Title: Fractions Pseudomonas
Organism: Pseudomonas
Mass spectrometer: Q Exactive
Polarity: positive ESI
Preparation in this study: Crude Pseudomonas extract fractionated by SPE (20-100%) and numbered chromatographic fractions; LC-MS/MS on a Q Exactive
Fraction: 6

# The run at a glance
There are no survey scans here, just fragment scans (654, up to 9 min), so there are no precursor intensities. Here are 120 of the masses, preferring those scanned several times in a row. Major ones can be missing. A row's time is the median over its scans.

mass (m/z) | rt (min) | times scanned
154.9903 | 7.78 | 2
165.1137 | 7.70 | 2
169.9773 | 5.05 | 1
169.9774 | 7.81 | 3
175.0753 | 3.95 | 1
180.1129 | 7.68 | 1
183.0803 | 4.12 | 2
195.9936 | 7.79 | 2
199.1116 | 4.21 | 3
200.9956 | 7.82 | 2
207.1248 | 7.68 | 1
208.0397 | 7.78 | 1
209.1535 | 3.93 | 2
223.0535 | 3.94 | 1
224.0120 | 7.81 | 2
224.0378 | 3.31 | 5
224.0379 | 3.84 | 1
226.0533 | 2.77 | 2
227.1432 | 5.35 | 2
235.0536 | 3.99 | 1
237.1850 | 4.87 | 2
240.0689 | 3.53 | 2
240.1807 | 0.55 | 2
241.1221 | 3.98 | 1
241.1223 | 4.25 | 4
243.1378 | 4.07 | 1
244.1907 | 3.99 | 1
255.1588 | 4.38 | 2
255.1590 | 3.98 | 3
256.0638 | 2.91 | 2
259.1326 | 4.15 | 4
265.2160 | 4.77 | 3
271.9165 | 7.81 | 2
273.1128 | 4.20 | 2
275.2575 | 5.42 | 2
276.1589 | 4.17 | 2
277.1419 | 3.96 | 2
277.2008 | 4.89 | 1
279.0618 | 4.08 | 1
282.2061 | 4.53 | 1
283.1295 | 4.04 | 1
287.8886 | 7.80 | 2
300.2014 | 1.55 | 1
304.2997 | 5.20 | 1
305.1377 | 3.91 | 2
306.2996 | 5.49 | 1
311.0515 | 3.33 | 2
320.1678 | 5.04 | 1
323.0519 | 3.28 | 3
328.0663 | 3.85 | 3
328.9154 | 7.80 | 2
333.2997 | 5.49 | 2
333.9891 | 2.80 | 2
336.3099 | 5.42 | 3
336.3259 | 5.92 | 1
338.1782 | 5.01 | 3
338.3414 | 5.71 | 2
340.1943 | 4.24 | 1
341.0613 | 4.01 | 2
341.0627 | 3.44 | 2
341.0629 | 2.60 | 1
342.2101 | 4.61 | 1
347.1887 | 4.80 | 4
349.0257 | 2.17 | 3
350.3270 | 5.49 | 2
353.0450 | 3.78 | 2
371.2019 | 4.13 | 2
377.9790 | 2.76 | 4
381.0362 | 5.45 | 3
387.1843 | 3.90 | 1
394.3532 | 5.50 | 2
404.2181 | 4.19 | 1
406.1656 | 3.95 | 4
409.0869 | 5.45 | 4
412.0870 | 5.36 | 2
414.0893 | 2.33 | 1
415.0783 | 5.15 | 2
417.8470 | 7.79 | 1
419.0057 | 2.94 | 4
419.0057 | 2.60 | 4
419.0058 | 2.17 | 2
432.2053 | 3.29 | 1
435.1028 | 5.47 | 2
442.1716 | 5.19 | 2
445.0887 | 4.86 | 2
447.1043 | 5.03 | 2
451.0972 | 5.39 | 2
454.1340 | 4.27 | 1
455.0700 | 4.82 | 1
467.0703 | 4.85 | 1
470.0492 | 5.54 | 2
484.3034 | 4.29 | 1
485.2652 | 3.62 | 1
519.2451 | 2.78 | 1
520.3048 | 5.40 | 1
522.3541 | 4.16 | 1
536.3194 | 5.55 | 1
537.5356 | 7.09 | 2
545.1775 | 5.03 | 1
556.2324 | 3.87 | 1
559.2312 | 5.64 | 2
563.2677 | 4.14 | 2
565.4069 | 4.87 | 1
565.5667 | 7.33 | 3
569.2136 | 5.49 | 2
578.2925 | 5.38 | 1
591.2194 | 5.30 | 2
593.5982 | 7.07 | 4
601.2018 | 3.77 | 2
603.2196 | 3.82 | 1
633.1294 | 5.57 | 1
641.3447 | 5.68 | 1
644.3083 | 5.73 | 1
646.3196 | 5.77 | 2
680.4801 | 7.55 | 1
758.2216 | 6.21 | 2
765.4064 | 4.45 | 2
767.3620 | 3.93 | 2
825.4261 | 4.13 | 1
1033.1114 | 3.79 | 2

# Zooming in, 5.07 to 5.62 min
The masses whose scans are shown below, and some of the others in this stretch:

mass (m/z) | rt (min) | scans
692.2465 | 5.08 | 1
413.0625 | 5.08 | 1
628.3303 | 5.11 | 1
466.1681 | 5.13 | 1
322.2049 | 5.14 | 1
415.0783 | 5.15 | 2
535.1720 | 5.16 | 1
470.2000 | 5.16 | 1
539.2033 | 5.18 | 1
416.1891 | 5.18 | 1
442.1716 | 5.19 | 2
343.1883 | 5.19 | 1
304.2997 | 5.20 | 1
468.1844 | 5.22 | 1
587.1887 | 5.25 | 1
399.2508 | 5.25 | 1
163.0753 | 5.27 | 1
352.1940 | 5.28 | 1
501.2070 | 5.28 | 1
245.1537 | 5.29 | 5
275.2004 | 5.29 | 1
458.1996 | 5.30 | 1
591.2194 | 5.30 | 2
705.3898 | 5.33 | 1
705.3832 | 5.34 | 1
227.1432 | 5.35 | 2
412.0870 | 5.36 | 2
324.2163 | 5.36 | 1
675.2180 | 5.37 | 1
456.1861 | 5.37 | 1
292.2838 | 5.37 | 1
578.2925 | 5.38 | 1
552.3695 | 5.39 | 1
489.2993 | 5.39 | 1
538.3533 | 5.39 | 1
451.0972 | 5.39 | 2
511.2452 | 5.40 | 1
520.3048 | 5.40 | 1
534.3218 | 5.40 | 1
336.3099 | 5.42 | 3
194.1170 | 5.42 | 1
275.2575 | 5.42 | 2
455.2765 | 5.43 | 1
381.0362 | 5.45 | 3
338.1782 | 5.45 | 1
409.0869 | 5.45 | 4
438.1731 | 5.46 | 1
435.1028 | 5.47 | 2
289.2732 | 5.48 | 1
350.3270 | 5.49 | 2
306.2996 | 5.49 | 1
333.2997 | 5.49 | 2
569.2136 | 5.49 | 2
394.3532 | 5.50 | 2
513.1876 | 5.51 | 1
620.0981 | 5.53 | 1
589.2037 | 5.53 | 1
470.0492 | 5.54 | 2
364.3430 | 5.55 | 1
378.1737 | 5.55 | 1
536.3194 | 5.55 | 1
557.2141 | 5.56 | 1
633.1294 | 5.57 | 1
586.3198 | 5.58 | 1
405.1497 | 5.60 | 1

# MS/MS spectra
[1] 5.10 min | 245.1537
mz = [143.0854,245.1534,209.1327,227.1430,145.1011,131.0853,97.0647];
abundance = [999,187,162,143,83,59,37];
Ion formula C16H21O2+; adduct and structure open. Confidence 1.00.
Peak assignments:
245.1534 C16H21O2+ (precursor)
227.1430 C16H19O+ loss of H2O
209.1327 C16H17+ loss of 2 H2O
145.1011 C11H13+ loss of C5H8O2
143.0854 C11H11+ loss of C5H10O2
131.0853 C10H11+ loss of C6H10O2

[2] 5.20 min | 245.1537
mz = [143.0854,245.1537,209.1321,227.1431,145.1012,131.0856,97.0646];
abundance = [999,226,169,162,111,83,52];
Ion formula C16H21O2+; adduct and structure open. Confidence 1.00.
Peak assignments:
245.1537 C16H21O2+ (precursor)
227.1431 C16H19O+ loss of H2O
209.1321 C16H17+ loss of 2 H2O
145.1012 C11H13+ loss of C5H8O2
143.0854 C11H11+ loss of C5H10O2
131.0856 C10H11+ loss of C6H10O2
97.0646 C6H9O+ loss of C10H12O

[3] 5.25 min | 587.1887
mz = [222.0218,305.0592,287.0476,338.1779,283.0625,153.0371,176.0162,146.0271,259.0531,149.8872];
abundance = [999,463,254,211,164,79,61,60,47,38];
C29H35N2O7S2+; most likely C29H34N2O7S2 as [M+H]+. No structure assigned. Confidence 0.94.
Peak assignments:
338.1779 C18H28NO3S+
283.0625 C13H15O5S+
222.0218 C10H8NO3S+
176.0162 C9H6NOS+
153.0371 C8H9OS+
146.0271 C5H8NO2S+

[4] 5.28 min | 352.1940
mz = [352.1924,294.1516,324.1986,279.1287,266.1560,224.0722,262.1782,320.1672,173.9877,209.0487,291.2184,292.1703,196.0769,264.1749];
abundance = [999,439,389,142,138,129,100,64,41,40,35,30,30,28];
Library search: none. Ranked ion formulas (unconfirmed): C19H30NO3S+, score 0.40. Precursor loses CO to 324.1986, CH4O to 320.1672.

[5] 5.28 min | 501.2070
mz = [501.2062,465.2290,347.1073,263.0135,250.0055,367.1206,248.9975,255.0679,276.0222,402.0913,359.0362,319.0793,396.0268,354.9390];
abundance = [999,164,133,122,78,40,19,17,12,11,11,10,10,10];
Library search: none. Ranked ion formulas (unconfirmed): C28H35Cl2N2O2+, score 0.09. Precursor loses HCl to 465.2290.

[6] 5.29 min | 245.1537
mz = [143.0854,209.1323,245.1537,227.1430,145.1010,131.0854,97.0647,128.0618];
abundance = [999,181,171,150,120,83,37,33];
Ion formula C16H21O2+; adduct and structure open. Confidence 1.00.
Peak assignments:
245.1537 C16H21O2+ (precursor)
227.1430 C16H19O+ loss of H2O
209.1323 C16H17+ loss of 2 H2O
145.1010 C11H13+ loss of C5H8O2
143.0854 C11H11+ loss of C5H10O2
131.0854 C10H11+ loss of C6H10O2

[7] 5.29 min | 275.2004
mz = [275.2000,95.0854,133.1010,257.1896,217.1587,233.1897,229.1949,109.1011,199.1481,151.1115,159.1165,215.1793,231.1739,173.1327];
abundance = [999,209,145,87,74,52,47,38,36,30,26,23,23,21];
Ion formula C18H27O2+; adduct and structure open. Confidence 0.99.
Peak assignments:
275.2000 C18H27O2+ (precursor)
257.1896 C18H25O+ loss of H2O
233.1897 C16H25O+ loss of C2H2O
231.1739 C16H23O+ loss of C2H4O
229.1949 C17H25+ loss of CH2O2
217.1587 C15H21O+ loss of C3H6O
215.1793 C16H23+ loss of C2H4O2
199.1481 C15H19+ loss of C3H8O2
173.1327 C13H17+ loss of C5H10O2
159.1165 C12H15+ loss of C6H12O2
151.1115 C10H15O+ loss of C8H12O
133.1010 C10H13+ loss of C8H14O2
109.1011 C8H13+ loss of C10H14O2
95.0854 C7H11+ loss of C11H16O2

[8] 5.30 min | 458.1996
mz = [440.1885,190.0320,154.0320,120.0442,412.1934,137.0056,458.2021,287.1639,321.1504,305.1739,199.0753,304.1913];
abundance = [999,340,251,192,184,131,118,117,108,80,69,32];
C25H32NO5S+; most likely C25H31NO5S as [M+H]+. No structure assigned. Confidence 0.93.
Peak assignments:
458.2021 C25H32NO5S+ (precursor)
440.1885 C25H30NO4S+ loss of H2O
412.1934 C24H30NO3S+ loss of CH2O2
321.1504 C18H25O3S+ loss of C7H7NO2
305.1739 C18H25O4+ loss of C7H7NOS
287.1639 C18H23O3+ loss of C7H9NO2S
199.0753 C13H11O2+
190.0320 C10H8NOS+
154.0320 C7H8NOS+
137.0056 C7H5OS+
120.0442 C7H6NO+

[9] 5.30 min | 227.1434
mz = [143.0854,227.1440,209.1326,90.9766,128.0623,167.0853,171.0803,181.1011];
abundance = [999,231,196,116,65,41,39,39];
Ion formula C16H19O+; adduct and structure open. Confidence 1.00.
Peak assignments:
227.1440 C16H19O+ (precursor)
209.1326 C16H17+ loss of H2O
167.0853 C13H11+ loss of C3H8O
143.0854 C11H11+ loss of C5H8O

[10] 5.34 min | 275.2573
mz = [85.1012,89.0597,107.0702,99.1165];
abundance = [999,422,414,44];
C16H35O3+; most likely C16H34O3 as [M+H]+. No structure assigned. Confidence 0.99.
Peak assignments:
107.0702 C4H11O3+ loss of C12H24
99.1165 C7H15+ loss of C9H20O3
85.1012 C6H13+ loss of C10H22O3

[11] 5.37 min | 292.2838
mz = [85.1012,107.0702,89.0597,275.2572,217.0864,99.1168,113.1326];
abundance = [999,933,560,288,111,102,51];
Appears at about the same time as scan 10, and together they fit one molecule, C16H34O3, as [M+H]+ there and [M+NH4]+ here. [M+NH4]+ of C16H34O3; a weak lead is 2-(2-dodecoxyethoxy)ethanol, CCCCCCCCCCCCOCCOCCO or something close to it. Confidence 0.53.
Peak assignments:
275.2572 C16H35O3+ loss of NH3
113.1326 C8H17+
107.0702 C4H11O3+ loss of C12H27N
99.1168 C7H15+
85.1012 C6H13+

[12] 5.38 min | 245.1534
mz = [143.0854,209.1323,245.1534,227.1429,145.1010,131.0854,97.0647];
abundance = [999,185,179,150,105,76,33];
Ion formula C16H21O2+; adduct and structure open. Confidence 1.00.
Peak assignments:
245.1534 C16H21O2+ (precursor)
227.1429 C16H19O+ loss of H2O
209.1323 C16H17+ loss of 2 H2O
145.1010 C11H13+ loss of C5H8O2
143.0854 C11H11+ loss of C5H10O2
131.0854 C10H11+ loss of C6H10O2

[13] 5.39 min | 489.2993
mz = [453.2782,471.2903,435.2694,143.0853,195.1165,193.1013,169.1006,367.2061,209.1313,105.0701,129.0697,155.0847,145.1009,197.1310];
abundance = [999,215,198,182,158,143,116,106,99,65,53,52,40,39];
Tentative composition C32H41O4+. Confidence 0.77.
Peak assignments:
471.2903 C32H39O3+ loss of H2O
453.2782 C32H37O2+ loss of 2 H2O
435.2694 C32H35O+ loss of 3 H2O
209.1313 C16H17+
195.1165 C15H15+
193.1013 C15H13+
169.1006 C13H13+
155.0847 C12H11+
145.1009 C11H13+
143.0853 C11H11+
129.0697 C10H9+
105.0701 C8H9+

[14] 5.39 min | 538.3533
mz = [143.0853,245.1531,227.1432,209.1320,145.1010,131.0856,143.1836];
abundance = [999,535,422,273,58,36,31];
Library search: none. Ranked ion formulas (unconfirmed): C33H48NO5+, score 0.68. Assuming C33H48NO5+: fragment formulas: 245.1531 C16H21O2+, 227.1432 C16H19O+, 209.1320 C16H17+, 145.1010 C11H13+, 143.0853 C11H11+.

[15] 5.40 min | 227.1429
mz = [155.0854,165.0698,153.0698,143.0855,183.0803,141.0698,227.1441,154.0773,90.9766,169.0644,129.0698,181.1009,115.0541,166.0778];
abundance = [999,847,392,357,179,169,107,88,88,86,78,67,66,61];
Ion formula C16H19O+; adduct and structure open. Confidence 1.00.
Peak assignments:
227.1441 C16H19O+ (precursor)
183.0803 C13H11O+ loss of C3H8
181.1009 C14H13+ loss of C2H6O
169.0644 C12H9O+ loss of C4H10
165.0698 C13H9+
155.0854 C12H11+ loss of C4H8O
153.0698 C12H9+ loss of C4H10O
143.0855 C11H11+ loss of C5H8O
141.0698 C11H9+ loss of C5H10O
129.0698 C10H9+ loss of C6H10O
115.0541 C9H7+ loss of C7H12O

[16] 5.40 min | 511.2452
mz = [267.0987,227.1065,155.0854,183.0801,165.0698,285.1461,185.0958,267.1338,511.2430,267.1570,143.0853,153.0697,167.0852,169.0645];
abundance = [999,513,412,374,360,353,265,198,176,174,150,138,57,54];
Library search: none. No confident formula. Small ions: 155.0854 C12H11+, 143.0853 C11H11+.

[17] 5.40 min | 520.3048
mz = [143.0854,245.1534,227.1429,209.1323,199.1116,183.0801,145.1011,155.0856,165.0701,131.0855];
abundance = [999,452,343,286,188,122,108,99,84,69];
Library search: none. Ranked ion formulas (unconfirmed): C32H42NO5+, score 0.64; C25H47NO8P+, score 0.11. Assuming C32H42NO5+: fragments: 245.1534 C16H21O2+, 227.1429 C16H19O+, 209.1323 C16H17+, 199.1116 C14H15O+, 183.0801 C13H11O+, 165.0701 C13H9+, 155.0856 C12H11+, 145.1011 C11H13+, 143.0854 C11H11+, 131.0855 C10H11+.

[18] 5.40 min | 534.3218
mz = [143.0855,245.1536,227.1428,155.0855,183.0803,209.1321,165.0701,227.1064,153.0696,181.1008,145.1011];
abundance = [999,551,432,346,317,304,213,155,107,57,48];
Tentative composition C33H44NO5+. This ion alone may not settle the call. Confidence 0.52.
Peak assignments:
245.1536 C16H21O2+
227.1428 C16H19O+
227.1064 C15H15O2+
209.1321 C16H17+
183.0803 C13H11O+
181.1008 C14H13+
165.0701 C13H9+
155.0855 C12H11+
153.0696 C12H9+
145.1011 C11H13+
143.0855 C11H11+

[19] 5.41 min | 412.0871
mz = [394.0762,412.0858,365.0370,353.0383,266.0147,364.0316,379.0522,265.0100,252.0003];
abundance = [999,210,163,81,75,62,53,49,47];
Formula only (level 4): C18H16ClF2N3O4, [M+H]+.
Peak assignments:
412.0858 C18H17ClF2N3O4+ (precursor)
394.0762 C18H15ClF2N3O3+ loss of H2O
353.0383 C17H12ClF2O4+ loss of CH5N3
266.0147 C8H7ClF2N3O3+ loss of C10H10O

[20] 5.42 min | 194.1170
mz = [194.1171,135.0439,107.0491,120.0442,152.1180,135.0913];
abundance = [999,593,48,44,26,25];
Ion formula C11H16NO2+; adduct and structure open. Confidence 0.99.
Peak assignments:
194.1171 C11H16NO2+ (precursor)
135.0439 C8H7O2+ loss of C3H9N
120.0442 C7H6NO+ loss of C4H10O
107.0491 C7H7O+ loss of C4H9NO

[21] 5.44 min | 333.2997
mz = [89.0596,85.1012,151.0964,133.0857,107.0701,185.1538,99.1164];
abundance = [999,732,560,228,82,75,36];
Ion formula C19H41O4+; adduct and structure open. Confidence 1.00.
Peak assignments:
151.0964 C6H15O4+ loss of C13H26
107.0701 C4H11O3+
85.1012 C6H13+

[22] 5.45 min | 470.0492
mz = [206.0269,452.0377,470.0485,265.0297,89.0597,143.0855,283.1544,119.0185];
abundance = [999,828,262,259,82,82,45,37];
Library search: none. No confident formula. Precursor loses H2O to 452.0377. Small ions: 143.0855 C11H11+, 89.0597 C4H9O2+.

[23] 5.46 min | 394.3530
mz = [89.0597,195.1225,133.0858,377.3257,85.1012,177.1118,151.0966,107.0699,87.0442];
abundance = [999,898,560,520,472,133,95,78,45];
C21H48NO5+; most likely C21H44O5 as [M+NH4]+. No structure assigned. Confidence 0.99.
Possible structures for C21H44O5 [M+NH4]+ (probability):
2-[2-[2-(2-tridecoxyethoxy)ethoxy]ethoxy]ethanol, CCCCCCCCCCCCCOCCOCCOCCOCCO, p=39%
2-[2-[2-[2-(11-methyldodecoxy)ethoxy]ethoxy]ethoxy]ethanol, CC(C)CCCCCCCCCCOCCOCCOCCOCCO, p=11%
CCCCCCCCCC(C)CCOCCOCCOCCOCCO (in silico), p=3%
not listed, p=47%
Peak assignments:
377.3257 C21H45O5+ loss of NH3
195.1225 C8H19O5+ loss of C13H29N
151.0966 C6H15O4+
107.0699 C4H11O3+
87.0442 C4H7O2+
85.1012 C6H13+

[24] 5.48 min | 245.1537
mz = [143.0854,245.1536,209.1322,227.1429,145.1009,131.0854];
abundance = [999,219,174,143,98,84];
Ion formula C16H21O2+; adduct and structure open. Confidence 1.00.
Peak assignments:
245.1536 C16H21O2+ (precursor)
227.1429 C16H19O+ loss of H2O
209.1322 C16H17+ loss of 2 H2O
145.1009 C11H13+ loss of C5H8O2
143.0854 C11H11+ loss of C5H10O2
131.0854 C10H11+ loss of C6H10O2

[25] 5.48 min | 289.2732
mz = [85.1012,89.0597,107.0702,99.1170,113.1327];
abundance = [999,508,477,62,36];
Ion formula C17H37O3+; adduct and structure open. Confidence 1.00.
Peak assignments:
107.0702 C4H11O3+ loss of C13H26
99.1170 C7H15+ loss of C10H22O3
85.1012 C6H13+

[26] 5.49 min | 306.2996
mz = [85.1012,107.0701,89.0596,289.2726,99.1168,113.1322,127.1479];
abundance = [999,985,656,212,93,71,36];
C17H40NO3+; most likely C17H36O3 as [M+NH4]+. No structure assigned. Confidence 0.94.
Possible structures for C17H36O3 [M+NH4]+ (probability):
2-(2-tridecoxyethoxy)ethanol, CCCCCCCCCCCCCOCCOCCO, p=16%
2-[2-(11-methyldodecoxy)ethoxy]ethanol, CC(C)CCCCCCCCCCOCCOCCO, p=8%
CCC(C)CCCCCCCCCOCCOCCO (in silico), p=3%
not listed, p=73%
Peak assignments:
289.2726 C17H37O3+ loss of NH3
113.1322 C8H17+
107.0701 C4H11O3+ loss of C13H29N
99.1168 C7H15+
85.1012 C6H13+

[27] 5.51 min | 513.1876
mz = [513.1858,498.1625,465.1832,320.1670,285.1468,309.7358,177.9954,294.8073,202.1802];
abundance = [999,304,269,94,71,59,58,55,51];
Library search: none. Ranked ion formulas (unconfirmed): C27H33N2O4S2+, score 0.16. Precursor loses CH4S to 465.1832.

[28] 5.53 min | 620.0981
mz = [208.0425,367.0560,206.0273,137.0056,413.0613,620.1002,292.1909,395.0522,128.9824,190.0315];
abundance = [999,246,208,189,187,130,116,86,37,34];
Tentative composition C30H26N3O6S3+. Confidence 0.55.
Peak assignments:
620.1002 C30H26N3O6S3+ (precursor)
208.0425 C10H10NO2S+
206.0273 C10H8NO2S+
137.0056 C7H5OS+

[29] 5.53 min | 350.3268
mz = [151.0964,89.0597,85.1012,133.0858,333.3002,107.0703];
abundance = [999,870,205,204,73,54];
C19H44NO4+; most likely C19H40O4 as [M+NH4]+. No structure assigned. Confidence 0.94.
Possible structures for C19H40O4 [M+NH4]+ (probability):
2-[2-(2-tridecoxyethoxy)ethoxy]ethanol, CCCCCCCCCCCCCOCCOCCOCCO, p=50%
2-[2-(2-tridecan-2-yloxyethoxy)ethoxy]ethanol, CCCCCCCCCCCC(C)OCCOCCOCCO, p=9%
not listed, p=41%
Peak assignments:
333.3002 C19H41O4+ loss of NH3
151.0964 C6H15O4+ loss of C13H29N
107.0703 C4H11O3+
85.1012 C6H13+

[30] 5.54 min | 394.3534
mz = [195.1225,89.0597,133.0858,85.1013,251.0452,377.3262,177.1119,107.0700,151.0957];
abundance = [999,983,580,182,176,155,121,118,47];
C21H48NO5+; most likely C21H44O5 as [M+NH4]+. No structure assigned. Confidence 0.96. Class: Organooxygen compounds.
Possible structures for C21H44O5 [M+NH4]+ (probability):
2-[2-[2-(2-tridecoxyethoxy)ethoxy]ethoxy]ethanol, CCCCCCCCCCCCCOCCOCCOCCOCCO, p=13%
2-[2-[2-(2-tridecan-7-yloxyethoxy)ethoxy]ethoxy]ethanol, CCCCCCC(CCCCCC)OCCOCCOCCOCCO, p=6%
CCCCCCCCCCCC(C)OCCOCCOCCOCCO (in silico), p=4%
not listed, p=77%
Peak assignments:
377.3262 C21H45O5+ loss of NH3
195.1225 C8H19O5+ loss of C13H29N
151.0957 C6H15O4+
107.0700 C4H11O3+
85.1013 C6H13+

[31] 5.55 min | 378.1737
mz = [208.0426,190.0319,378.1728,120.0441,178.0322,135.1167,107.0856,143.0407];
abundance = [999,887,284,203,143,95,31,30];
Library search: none. Ranked ion formulas (unconfirmed): C20H28NO4S+, score 0.87. The first would be C20H27NO4S as [M+H]+. Assuming C20H28NO4S+: assigned product ions: 208.0426 C10H10NO2S+, 190.0319 C10H8NOS+, 178.0322 C9H8NOS+, 135.1167 C10H15+, 120.0441 C7H6NO+.

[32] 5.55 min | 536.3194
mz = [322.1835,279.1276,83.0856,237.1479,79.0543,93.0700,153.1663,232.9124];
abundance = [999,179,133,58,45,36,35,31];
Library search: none. Ranked ion formulas (unconfirmed): C33H46NO3S+, score 0.14. Small ions: 83.0856 C6H11+.

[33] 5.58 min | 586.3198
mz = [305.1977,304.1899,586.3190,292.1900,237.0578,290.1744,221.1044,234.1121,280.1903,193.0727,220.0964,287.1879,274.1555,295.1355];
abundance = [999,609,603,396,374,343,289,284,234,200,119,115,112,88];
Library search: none. Ranked ion formulas (unconfirmed): C29H48NO11+, score 0.44; C27H49NNaO11+, score 0.08.

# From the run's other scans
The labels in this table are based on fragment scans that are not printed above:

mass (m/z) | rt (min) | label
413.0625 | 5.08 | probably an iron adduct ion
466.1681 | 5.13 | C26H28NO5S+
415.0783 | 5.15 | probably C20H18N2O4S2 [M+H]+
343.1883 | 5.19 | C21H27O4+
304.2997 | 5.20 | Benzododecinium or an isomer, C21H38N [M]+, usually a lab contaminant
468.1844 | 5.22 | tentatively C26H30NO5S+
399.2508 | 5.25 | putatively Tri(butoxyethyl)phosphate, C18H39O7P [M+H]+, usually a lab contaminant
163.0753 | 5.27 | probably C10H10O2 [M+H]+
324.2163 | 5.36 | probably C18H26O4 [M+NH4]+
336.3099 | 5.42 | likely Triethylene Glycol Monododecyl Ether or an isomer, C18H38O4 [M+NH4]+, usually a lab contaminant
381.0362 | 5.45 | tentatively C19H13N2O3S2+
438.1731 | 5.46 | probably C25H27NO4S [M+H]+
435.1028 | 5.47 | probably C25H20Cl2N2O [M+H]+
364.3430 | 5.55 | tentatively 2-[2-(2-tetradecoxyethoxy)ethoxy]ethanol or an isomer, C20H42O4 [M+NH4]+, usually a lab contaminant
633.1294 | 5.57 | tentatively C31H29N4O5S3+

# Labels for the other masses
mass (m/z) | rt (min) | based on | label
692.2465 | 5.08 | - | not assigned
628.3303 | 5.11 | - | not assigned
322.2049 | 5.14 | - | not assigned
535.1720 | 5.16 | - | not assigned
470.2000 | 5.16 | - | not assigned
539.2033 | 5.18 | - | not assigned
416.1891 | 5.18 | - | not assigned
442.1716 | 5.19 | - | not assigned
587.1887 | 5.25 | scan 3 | probably C29H34N2O7S2 [M+H]+
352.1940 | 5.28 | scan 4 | not assigned
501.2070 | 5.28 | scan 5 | not assigned
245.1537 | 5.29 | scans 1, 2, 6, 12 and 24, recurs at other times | C16H21O2+ (perhaps background, or a peak's tail)
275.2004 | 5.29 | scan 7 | C18H27O2+
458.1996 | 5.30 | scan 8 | probably C25H31NO5S [M+H]+
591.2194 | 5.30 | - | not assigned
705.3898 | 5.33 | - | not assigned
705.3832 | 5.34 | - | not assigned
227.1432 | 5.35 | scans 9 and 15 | C16H19O+
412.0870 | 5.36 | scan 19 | probably C18H16ClF2N3O4 [M+H]+
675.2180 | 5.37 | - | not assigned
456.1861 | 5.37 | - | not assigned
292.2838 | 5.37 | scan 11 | tentatively 2-(2-dodecoxyethoxy)ethanol or an isomer, C16H34O3 [M+NH4]+, usually a lab contaminant
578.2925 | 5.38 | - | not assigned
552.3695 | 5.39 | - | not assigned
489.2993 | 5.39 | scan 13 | tentatively C32H41O4+
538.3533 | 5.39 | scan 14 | not assigned
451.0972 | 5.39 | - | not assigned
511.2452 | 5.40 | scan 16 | not assigned
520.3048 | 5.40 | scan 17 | not assigned
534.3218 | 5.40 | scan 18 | tentatively C33H44NO5+
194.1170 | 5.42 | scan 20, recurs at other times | C11H16NO2+ (perhaps background, or a peak's tail)
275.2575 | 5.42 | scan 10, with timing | probably [M+H]+ of the molecule that gives 292.2838 (tentatively 2-(2-dodecoxyethoxy)ethanol or an isomer), usually a lab contaminant
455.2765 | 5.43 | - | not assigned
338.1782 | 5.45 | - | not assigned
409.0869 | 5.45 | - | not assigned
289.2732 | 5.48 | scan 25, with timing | probably [M+H]+ of the molecule that gives 306.2996 (C17H36O3)
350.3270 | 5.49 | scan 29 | probably C19H40O4 [M+NH4]+
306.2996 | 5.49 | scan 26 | probably C17H36O3 [M+NH4]+
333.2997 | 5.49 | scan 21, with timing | probably [M+H]+ of the molecule that gives 350.3270 (C19H40O4)
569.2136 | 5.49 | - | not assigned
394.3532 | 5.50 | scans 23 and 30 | probably C21H44O5 [M+NH4]+
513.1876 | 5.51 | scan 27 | not assigned
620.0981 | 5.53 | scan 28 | tentatively C30H26N3O6S3+
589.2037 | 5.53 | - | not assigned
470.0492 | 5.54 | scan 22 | not assigned
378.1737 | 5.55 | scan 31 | not assigned
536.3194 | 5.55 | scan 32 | not assigned
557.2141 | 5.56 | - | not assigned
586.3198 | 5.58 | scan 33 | not assigned
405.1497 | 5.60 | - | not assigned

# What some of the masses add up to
- At 5.37 min, 2 masses probably come from one molecule, tentatively 2-(2-dodecoxyethoxy)ethanol or an isomer (C16H34O3), usually a lab contaminant: 292.2838 [M+NH4]+ and 275.2575 [M+H]+.
- At 5.49 min, 2 masses probably come from one molecule, C19H40O4: 350.3270 [M+NH4]+ and 333.2997 [M+H]+.
- At 5.49 min, 2 masses probably come from one molecule, C17H36O3: 306.2996 [M+NH4]+ and 289.2732 [M+H]+.